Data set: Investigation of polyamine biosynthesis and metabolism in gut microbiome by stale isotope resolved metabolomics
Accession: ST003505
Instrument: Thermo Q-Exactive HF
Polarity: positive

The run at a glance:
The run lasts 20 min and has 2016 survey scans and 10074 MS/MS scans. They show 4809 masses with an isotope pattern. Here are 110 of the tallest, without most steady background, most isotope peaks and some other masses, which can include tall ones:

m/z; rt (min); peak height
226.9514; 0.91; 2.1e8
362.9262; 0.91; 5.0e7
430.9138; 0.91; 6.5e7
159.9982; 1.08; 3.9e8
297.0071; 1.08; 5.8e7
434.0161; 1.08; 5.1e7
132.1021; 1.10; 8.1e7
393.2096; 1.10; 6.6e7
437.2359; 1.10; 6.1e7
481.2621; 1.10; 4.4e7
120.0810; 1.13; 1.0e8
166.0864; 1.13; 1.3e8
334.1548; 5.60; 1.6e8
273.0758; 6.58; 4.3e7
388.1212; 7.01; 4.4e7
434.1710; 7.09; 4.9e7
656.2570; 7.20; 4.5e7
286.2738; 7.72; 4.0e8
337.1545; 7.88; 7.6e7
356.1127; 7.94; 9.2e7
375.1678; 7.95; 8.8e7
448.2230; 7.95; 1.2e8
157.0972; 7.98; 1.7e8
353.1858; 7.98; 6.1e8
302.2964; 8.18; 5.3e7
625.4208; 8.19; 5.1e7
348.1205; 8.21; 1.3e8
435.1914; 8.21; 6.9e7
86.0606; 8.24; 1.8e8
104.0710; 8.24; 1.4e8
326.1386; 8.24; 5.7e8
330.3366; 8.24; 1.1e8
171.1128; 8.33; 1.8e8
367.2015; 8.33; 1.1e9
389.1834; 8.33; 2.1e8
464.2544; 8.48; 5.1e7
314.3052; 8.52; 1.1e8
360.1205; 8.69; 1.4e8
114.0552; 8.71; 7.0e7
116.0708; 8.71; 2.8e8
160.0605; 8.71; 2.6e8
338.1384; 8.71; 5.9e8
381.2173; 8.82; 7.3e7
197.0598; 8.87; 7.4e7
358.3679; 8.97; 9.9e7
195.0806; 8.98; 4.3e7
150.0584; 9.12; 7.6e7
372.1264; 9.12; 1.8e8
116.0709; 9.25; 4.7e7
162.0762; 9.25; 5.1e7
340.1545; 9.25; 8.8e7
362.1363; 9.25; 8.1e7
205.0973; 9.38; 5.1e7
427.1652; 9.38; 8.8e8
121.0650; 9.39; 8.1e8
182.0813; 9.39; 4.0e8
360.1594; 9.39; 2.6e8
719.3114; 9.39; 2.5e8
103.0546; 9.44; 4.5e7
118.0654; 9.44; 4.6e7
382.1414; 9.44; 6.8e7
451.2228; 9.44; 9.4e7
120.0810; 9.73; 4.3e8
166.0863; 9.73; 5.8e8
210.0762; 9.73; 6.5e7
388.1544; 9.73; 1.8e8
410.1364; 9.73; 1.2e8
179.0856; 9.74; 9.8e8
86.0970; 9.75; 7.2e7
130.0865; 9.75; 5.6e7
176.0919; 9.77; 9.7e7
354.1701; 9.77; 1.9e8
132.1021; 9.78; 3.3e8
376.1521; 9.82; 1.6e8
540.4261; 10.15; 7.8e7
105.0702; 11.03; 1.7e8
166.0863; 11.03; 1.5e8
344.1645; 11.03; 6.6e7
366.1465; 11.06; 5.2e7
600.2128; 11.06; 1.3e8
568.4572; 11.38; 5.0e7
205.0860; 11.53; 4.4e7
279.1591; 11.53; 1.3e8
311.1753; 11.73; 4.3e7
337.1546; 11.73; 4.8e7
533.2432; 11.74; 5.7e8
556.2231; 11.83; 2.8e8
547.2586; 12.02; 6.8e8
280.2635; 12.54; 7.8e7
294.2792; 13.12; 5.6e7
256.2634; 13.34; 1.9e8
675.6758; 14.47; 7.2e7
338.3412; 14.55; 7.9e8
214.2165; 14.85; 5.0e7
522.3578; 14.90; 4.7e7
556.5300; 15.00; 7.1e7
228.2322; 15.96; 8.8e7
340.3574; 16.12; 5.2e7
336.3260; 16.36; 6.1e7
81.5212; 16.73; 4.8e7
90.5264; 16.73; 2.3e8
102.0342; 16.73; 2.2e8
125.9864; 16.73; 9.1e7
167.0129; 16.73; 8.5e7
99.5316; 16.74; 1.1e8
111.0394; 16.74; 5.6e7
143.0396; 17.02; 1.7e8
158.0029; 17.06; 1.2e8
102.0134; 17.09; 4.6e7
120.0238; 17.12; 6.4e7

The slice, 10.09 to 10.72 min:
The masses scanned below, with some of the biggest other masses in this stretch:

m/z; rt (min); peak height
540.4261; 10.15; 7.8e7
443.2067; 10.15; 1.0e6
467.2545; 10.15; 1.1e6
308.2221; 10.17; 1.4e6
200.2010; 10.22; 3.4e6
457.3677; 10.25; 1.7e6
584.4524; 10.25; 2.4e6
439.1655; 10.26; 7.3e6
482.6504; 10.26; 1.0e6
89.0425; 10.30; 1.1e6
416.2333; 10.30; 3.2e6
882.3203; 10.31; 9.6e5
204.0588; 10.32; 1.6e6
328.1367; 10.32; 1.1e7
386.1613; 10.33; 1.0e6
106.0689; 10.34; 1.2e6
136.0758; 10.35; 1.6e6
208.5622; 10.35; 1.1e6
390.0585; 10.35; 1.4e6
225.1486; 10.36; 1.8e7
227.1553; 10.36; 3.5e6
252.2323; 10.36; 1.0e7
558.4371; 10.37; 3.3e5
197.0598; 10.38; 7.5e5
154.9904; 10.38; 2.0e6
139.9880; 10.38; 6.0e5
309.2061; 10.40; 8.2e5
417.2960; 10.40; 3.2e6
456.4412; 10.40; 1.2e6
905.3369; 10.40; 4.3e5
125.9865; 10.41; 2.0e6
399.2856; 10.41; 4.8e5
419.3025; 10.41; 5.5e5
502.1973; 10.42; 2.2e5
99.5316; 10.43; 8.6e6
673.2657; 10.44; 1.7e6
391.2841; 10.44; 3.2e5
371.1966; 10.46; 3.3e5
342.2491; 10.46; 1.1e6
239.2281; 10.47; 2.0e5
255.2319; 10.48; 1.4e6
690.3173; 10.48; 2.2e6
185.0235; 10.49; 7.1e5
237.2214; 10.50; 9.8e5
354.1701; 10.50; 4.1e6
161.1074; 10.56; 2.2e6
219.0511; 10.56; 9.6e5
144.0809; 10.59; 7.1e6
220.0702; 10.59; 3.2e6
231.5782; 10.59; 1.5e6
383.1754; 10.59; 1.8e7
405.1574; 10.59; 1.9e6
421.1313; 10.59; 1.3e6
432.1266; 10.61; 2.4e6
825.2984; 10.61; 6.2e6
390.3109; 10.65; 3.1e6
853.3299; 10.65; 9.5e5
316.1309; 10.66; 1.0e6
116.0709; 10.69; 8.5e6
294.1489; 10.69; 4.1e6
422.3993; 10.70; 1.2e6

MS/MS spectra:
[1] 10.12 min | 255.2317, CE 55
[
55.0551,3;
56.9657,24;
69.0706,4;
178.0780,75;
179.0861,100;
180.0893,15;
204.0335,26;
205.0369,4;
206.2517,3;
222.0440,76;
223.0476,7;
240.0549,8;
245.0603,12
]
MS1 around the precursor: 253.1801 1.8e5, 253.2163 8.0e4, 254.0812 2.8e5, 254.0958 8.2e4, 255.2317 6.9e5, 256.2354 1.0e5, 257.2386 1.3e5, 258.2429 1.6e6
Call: Tentative composition C16H31O2+. This ion alone may not settle the call. Some main peaks are unassigned, so the spectrum may be mixed.

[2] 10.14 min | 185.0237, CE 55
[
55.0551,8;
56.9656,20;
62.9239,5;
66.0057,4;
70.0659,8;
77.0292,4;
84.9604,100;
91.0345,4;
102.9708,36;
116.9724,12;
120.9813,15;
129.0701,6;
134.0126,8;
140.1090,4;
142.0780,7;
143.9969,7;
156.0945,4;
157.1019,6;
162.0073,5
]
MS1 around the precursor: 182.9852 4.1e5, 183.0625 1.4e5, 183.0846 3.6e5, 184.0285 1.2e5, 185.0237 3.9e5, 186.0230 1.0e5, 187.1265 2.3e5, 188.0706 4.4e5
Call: Likely inorganic or metal-containing ion.

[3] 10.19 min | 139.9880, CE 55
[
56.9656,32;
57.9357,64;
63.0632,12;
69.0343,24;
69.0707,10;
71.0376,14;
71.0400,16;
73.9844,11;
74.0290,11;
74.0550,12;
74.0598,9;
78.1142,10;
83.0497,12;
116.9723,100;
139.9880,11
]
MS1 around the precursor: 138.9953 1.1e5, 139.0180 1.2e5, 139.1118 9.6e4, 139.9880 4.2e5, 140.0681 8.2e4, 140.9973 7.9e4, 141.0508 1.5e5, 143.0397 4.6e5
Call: Likely inorganic or metal-containing ion. This scan alone may not settle the call.

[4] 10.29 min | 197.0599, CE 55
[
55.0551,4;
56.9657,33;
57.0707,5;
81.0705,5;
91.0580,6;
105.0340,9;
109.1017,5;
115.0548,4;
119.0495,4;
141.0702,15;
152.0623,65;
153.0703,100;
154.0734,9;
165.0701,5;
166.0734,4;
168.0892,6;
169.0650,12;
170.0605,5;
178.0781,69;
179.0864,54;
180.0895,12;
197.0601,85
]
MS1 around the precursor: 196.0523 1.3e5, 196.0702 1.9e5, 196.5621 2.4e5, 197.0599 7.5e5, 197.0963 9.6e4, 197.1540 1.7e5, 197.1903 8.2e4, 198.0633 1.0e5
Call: [M+H]+ of C13H8O2; best candidate, uncertain: 6H-benzo[c]chromen-6-one, O=c1oc2ccccc2c2ccccc12.
Structure candidates for C13H8O2 [M+H]+, most likely first:
- 6H-benzo[c]chromen-6-one, O=c1oc2ccccc2c2ccccc12, p=0.53
- not listed, p=0.47
Peaks:
- 197.0601: C13H9O2+ (precursor)
- 169.0650: C12H9O+
- 153.0703: C12H9+
- 152.0623: C12H8+•
- 141.0702: C11H9+
- 115.0548: C9H7+
- 105.0340: C7H5O+

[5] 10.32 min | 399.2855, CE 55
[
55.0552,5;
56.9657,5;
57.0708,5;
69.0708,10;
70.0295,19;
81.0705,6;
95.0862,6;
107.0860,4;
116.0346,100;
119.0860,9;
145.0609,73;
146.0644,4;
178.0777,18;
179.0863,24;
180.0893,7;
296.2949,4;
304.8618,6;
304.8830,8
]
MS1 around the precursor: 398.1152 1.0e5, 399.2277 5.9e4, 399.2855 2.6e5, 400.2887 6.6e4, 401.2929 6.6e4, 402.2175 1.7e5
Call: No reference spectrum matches. No confident formula. Fragments with one fitting formula: 119.0860 C9H11+, 116.0346 C4H6NO3+, 95.0862 C7H11+, 81.0705 C6H9+, 70.0295 C3H4NO+.

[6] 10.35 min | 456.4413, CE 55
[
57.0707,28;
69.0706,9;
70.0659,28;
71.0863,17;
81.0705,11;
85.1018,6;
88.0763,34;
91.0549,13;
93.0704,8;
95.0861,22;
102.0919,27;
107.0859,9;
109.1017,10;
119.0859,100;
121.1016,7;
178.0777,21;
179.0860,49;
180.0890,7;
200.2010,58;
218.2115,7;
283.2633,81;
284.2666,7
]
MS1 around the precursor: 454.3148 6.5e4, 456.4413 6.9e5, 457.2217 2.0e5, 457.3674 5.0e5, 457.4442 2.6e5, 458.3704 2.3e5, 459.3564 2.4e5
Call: The ion is C28H58NO3+.
Peaks:
- 200.2010: C12H26NO+
- 121.1016: C9H13+
- 119.0859: C9H11+
- 109.1017: C8H13+
- 107.0859: C8H11+
- 95.0861: C7H11+
- 93.0704: C7H9+
- 91.0549: C7H7+
- 85.1018: C6H13+
- 81.0705: C6H9+
- 71.0863: C5H11+
- 69.0706: C5H9+
- 57.0707: C4H9+

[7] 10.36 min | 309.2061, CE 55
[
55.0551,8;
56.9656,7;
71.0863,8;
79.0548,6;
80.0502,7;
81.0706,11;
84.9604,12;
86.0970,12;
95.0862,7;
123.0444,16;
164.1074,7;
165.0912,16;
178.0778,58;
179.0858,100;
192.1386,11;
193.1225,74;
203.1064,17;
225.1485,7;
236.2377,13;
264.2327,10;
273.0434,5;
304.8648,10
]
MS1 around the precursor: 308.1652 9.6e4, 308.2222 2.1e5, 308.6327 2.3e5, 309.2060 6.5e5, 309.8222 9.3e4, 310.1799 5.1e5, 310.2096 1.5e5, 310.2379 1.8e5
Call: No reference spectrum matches. No confident formula. Fragments with one fitting formula: 123.0444 C7H7O2+, 95.0862 C7H11+, 86.0970 C5H12N+, 81.0706 C6H9+, 80.0502 C5H6N+, 79.0548 C6H7+, 71.0863 C5H11+.

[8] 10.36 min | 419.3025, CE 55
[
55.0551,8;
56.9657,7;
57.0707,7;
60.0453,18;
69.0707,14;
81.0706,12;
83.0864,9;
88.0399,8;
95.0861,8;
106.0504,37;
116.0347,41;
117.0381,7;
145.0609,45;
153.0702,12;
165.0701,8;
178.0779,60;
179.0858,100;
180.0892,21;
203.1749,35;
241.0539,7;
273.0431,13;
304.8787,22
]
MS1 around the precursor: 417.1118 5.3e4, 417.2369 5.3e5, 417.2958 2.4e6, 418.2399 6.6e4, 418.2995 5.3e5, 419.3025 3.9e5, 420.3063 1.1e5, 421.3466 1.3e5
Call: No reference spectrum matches. No confident formula. Fragments with one fitting formula: 116.0347 C4H6NO3+, 106.0504 C3H8NO3+, 95.0861 C7H11+, 88.0399 C3H6NO2+, 83.0864 C6H11+, 81.0706 C6H9+, 69.0707 C5H9+.

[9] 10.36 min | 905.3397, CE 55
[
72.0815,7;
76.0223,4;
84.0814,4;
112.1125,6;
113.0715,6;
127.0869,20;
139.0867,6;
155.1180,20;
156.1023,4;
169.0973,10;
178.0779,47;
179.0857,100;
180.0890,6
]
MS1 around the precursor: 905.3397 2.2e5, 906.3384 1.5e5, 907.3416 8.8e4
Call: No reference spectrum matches. No confident formula. Fragments with one fitting formula: 127.0869 C6H11N2O+, 113.0715 C5H9N2O+, 112.1125 C7H14N+, 72.0815 C4H10N+.

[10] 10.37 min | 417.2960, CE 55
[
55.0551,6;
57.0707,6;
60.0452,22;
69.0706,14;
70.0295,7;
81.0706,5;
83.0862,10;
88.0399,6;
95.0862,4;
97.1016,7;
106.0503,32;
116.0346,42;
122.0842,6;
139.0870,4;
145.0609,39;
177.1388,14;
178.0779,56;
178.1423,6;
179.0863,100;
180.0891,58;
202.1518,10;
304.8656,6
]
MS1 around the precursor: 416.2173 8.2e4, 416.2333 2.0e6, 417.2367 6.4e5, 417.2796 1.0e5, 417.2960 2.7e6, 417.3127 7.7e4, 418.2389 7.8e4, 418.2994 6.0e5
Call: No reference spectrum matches. No confident formula. Fragments with one fitting formula: 116.0346 C4H6NO3+, 106.0503 C3H8NO3+, 97.1016 C7H13+, 88.0399 C3H6NO2+, 83.0862 C6H11+, 81.0706 C6H9+, 70.0295 C3H4NO+, 69.0706 C5H9+, 60.0452 C2H6NO+.

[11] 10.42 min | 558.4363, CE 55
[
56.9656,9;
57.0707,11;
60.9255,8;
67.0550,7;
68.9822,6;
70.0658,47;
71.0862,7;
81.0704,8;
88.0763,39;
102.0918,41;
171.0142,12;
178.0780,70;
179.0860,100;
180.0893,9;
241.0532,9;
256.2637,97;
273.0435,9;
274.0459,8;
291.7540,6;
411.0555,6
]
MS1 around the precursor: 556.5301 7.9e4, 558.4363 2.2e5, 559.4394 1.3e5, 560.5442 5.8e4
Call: Tentative composition C31H60NO7+. This ion alone may not settle the call.
Peaks:
- 179.0860: C14H11+
- 178.0780: C14H10+•
- 102.0918: C5H12NO+
- 88.0763: C4H10NO+
- 81.0704: C6H9+
- 71.0862: C5H11+
- 70.0658: C4H8N+
- 67.0550: C5H7+
- 57.0707: C4H9+

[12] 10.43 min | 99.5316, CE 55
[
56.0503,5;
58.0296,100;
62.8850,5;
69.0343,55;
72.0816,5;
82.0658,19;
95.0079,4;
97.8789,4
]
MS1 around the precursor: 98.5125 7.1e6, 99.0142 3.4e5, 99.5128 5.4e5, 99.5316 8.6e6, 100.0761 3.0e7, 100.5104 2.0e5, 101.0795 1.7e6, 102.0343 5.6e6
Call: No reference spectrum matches. No confident formula. The spectrum may be mixed.

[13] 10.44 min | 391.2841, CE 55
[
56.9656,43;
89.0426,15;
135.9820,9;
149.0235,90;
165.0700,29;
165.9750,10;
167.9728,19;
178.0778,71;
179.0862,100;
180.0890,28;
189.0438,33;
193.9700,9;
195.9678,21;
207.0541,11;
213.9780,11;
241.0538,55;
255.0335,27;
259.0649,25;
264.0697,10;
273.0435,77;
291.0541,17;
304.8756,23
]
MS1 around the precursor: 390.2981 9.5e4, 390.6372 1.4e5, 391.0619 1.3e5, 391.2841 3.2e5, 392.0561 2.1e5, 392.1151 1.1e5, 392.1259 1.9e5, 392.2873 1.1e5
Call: Tentative composition C24H39O4+. Some main peaks are unassigned, so the spectrum may be mixed. The spectrum may be mixed.

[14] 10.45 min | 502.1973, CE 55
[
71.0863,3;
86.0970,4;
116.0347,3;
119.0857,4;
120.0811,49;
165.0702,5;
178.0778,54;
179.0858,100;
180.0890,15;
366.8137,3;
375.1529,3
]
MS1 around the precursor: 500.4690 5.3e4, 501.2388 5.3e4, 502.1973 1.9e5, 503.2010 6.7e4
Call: [M+H]+ of C28H27N3O6; a weak lead is O=C(CNC(=O)OCC1c2ccccc2-c2ccccc21)NCC(=O)NC(Cc1ccccc1)C(=O)O or something close to it.
Peaks:
- 179.0858: C14H11+
- 178.0778: C14H10+•
- 165.0702: C13H9+
- 120.0811: C8H10N+
- 119.0857: C9H11+

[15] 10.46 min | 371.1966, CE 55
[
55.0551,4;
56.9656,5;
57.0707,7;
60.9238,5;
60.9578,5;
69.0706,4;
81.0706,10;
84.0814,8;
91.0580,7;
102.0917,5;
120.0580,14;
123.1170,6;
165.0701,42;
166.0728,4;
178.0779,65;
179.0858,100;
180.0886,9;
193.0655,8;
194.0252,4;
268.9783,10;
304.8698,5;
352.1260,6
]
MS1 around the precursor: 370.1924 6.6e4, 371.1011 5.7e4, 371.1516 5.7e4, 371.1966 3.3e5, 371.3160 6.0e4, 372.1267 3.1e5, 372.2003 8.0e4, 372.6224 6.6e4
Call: Likely formula C21H23NO4 ([M+NH4]+, ion C21H27N2O4+).
Structure candidates for C21H23NO4 [M+NH4]+, most likely first:
- Fmoc-L-leucine, CC(C)CC(NC(=O)OCC1c2ccccc2-c2ccccc21)C(=O)O, p=0.19
- FMOC-L-Isoleucine, CCC(C)C(NC(=O)OCC1c2ccccc2-c2ccccc21)C(=O)O, p=0.14
- Fmoc-N-Me-Val-OH, CC(C)C(C(=O)O)N(C)C(=O)OCC1c2ccccc2-c2ccccc21, p=0.05
- CCCC(C(=O)O)N(C)C(=O)OCC1c2ccccc2-c2ccccc21, p=0.04
- not listed, p=0.58
Peaks:
- 193.0655: C14H9O+
- 179.0858: C14H11+
- 178.0779: C14H10+•
- 165.0701: C13H9+
- 123.1170: C9H15+
- 120.0580: C8H8O+•
- 102.0917: C5H12NO+
- 84.0814: C5H10N+
- 81.0706: C6H9+
- 69.0706: C5H9+
- 57.0707: C4H9+
- 55.0551: C4H7+

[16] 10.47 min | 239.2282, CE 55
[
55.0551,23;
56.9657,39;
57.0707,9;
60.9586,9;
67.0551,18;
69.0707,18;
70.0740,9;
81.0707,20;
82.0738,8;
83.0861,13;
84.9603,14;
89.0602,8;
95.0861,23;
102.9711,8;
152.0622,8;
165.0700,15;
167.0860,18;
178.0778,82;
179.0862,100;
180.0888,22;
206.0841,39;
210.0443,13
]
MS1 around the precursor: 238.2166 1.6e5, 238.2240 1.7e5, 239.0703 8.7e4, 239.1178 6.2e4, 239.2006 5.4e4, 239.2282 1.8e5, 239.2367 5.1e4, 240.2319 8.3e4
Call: Tentative composition C16H29O+. The selected precursor is its M+2 isotope peak. The spectrum may be mixed.

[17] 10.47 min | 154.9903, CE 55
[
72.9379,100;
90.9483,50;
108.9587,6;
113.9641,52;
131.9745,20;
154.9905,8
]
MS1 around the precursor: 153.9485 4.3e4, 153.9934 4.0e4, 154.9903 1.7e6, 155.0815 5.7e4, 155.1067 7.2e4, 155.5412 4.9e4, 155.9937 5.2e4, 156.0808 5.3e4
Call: Likely inorganic or metal-containing ion.

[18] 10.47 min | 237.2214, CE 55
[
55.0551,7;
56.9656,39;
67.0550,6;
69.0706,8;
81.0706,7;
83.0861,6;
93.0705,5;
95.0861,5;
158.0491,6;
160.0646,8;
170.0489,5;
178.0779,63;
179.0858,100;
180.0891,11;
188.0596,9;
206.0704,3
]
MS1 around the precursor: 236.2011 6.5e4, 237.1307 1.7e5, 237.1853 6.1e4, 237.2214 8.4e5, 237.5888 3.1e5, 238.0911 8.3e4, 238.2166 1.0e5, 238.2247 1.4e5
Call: Tentative composition C16H29O+. This ion alone may not settle the call. Some main peaks are unassigned, so the spectrum may be mixed.

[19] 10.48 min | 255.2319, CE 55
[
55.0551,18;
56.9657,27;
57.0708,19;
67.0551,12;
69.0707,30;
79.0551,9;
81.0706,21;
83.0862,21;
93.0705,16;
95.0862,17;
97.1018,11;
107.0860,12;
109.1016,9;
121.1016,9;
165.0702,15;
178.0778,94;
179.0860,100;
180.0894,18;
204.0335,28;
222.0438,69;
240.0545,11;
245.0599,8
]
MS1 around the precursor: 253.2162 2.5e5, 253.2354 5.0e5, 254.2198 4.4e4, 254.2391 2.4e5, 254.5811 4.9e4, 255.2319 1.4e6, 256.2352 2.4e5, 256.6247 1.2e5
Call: The ion is C16H31O2+. Some main peaks are unassigned, so the spectrum may be mixed.

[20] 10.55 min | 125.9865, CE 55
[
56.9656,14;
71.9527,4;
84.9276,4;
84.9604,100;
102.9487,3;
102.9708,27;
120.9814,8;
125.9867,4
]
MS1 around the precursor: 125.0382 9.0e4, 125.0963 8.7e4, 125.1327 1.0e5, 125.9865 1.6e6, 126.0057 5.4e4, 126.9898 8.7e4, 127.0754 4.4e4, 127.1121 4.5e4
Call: Likely calcium adduct ion: CaC3H4NO2+.

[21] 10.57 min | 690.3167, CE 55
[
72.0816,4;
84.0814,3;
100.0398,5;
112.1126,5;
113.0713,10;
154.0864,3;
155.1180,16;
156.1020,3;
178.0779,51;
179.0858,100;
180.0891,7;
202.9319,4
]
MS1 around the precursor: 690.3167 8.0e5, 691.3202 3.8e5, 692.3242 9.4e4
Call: Tentative composition C41H44N3O7+.
Peaks:
- 179.0858: C14H11+
- 178.0779: C14H10+•
- 155.1180: C8H15N2O+
- 113.0713: C5H9N2O+
- 112.1126: C7H14N+
- 100.0398: C4H6NO2+

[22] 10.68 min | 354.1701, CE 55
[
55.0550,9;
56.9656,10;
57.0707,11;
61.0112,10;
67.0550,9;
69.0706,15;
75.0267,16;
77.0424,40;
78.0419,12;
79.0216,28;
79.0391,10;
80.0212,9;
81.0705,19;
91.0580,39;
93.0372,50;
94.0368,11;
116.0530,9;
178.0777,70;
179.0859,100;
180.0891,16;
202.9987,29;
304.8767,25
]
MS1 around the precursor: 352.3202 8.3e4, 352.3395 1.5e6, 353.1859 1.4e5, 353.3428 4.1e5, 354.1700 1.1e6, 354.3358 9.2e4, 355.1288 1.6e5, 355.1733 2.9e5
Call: The ion is C21H24NO4+. Some main peaks are unassigned, so the spectrum may be mixed.

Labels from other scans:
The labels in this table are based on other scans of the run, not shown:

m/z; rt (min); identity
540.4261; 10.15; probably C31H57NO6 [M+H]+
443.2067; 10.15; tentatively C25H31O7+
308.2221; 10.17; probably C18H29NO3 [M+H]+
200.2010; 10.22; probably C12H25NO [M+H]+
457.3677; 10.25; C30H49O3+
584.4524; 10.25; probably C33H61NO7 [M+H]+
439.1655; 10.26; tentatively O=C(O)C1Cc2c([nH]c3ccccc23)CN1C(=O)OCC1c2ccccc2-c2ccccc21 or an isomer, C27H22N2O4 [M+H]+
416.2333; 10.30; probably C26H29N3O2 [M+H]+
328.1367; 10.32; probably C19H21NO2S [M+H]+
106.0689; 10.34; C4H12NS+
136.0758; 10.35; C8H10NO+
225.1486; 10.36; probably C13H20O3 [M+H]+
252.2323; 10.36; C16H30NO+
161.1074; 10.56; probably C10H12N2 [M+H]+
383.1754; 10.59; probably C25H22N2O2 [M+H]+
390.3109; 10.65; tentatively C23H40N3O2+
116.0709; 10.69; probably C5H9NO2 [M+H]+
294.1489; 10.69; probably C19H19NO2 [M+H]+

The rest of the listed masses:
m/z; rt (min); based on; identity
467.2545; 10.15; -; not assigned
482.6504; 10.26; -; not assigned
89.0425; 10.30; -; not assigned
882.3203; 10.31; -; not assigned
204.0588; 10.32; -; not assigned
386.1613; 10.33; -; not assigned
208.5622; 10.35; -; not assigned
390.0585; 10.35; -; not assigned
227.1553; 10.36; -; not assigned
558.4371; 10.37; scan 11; tentatively C31H60NO7+
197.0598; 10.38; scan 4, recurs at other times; tentatively 6H-benzo[c]chromen-6-one, C13H8O2 [M+H]+ (perhaps background, or a peak's tail)
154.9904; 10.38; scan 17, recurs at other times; probably an inorganic or metal-containing ion (perhaps background, or a peak's tail)
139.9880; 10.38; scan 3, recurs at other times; probably an inorganic or metal-containing ion (perhaps background, or a peak's tail)
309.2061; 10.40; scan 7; not assigned
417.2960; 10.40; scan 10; not assigned
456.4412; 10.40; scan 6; C28H58NO3+
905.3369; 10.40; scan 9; not assigned
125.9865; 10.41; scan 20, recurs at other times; probably a calcium adduct ion (perhaps background, or a peak's tail)
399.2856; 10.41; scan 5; not assigned
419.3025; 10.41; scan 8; not assigned
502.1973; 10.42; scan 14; tentatively O=C(CNC(=O)OCC1c2ccccc2-c2ccccc21)NCC(=O)NC(Cc1ccccc1)C(=O)O or an isomer, C28H27N3O6 [M+H]+
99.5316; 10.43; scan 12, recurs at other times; not assigned (perhaps background, or a peak's tail)
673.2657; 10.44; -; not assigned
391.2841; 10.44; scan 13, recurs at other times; tentatively C24H39O4+ (the spectrum may be mixed) (perhaps background, or a peak's tail)
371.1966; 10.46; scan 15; probably C21H23NO4 [M+NH4]+
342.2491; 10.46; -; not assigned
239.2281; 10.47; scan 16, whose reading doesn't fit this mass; not assigned
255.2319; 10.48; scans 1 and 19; tentatively C16H31O2+ (the spectrum may be mixed)
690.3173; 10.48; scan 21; tentatively C41H44N3O7+
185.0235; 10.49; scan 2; probably an inorganic or metal-containing ion
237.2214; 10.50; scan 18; tentatively C16H29O+ (the spectrum may be mixed)
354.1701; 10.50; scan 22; probably C21H24NO4+ (the spectrum may be mixed)
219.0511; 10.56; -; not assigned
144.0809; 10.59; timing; probably [M+H-NH3]+ of the molecule that gives 161.1074 (C10H12N2)
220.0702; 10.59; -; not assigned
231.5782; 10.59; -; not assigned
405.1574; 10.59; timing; probably [M+Na]+ of the molecule that gives 383.1754 (C25H22N2O2)
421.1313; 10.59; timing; probably [M+K]+ of the molecule that gives 383.1754 (C25H22N2O2)
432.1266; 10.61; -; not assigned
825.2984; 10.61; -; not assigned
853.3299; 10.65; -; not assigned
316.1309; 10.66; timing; probably [M+Na]+ of the molecule that gives 294.1489 (C19H19NO2)
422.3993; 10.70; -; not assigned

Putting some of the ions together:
- At 10.56 min, 2 masses probably come from one molecule, C10H12N2: 161.1074 [M+H]+ and 144.0809 [M+H-NH3]+.
- At 10.59 min, 3 masses probably come from one molecule, C25H22N2O2: 383.1754 [M+H]+, 405.1574 [M+Na]+ and 421.1313 [M+K]+.
- At 10.69 min, 2 masses probably come from one molecule, C19H19NO2: 294.1489 [M+H]+ and 316.1309 [M+Na]+.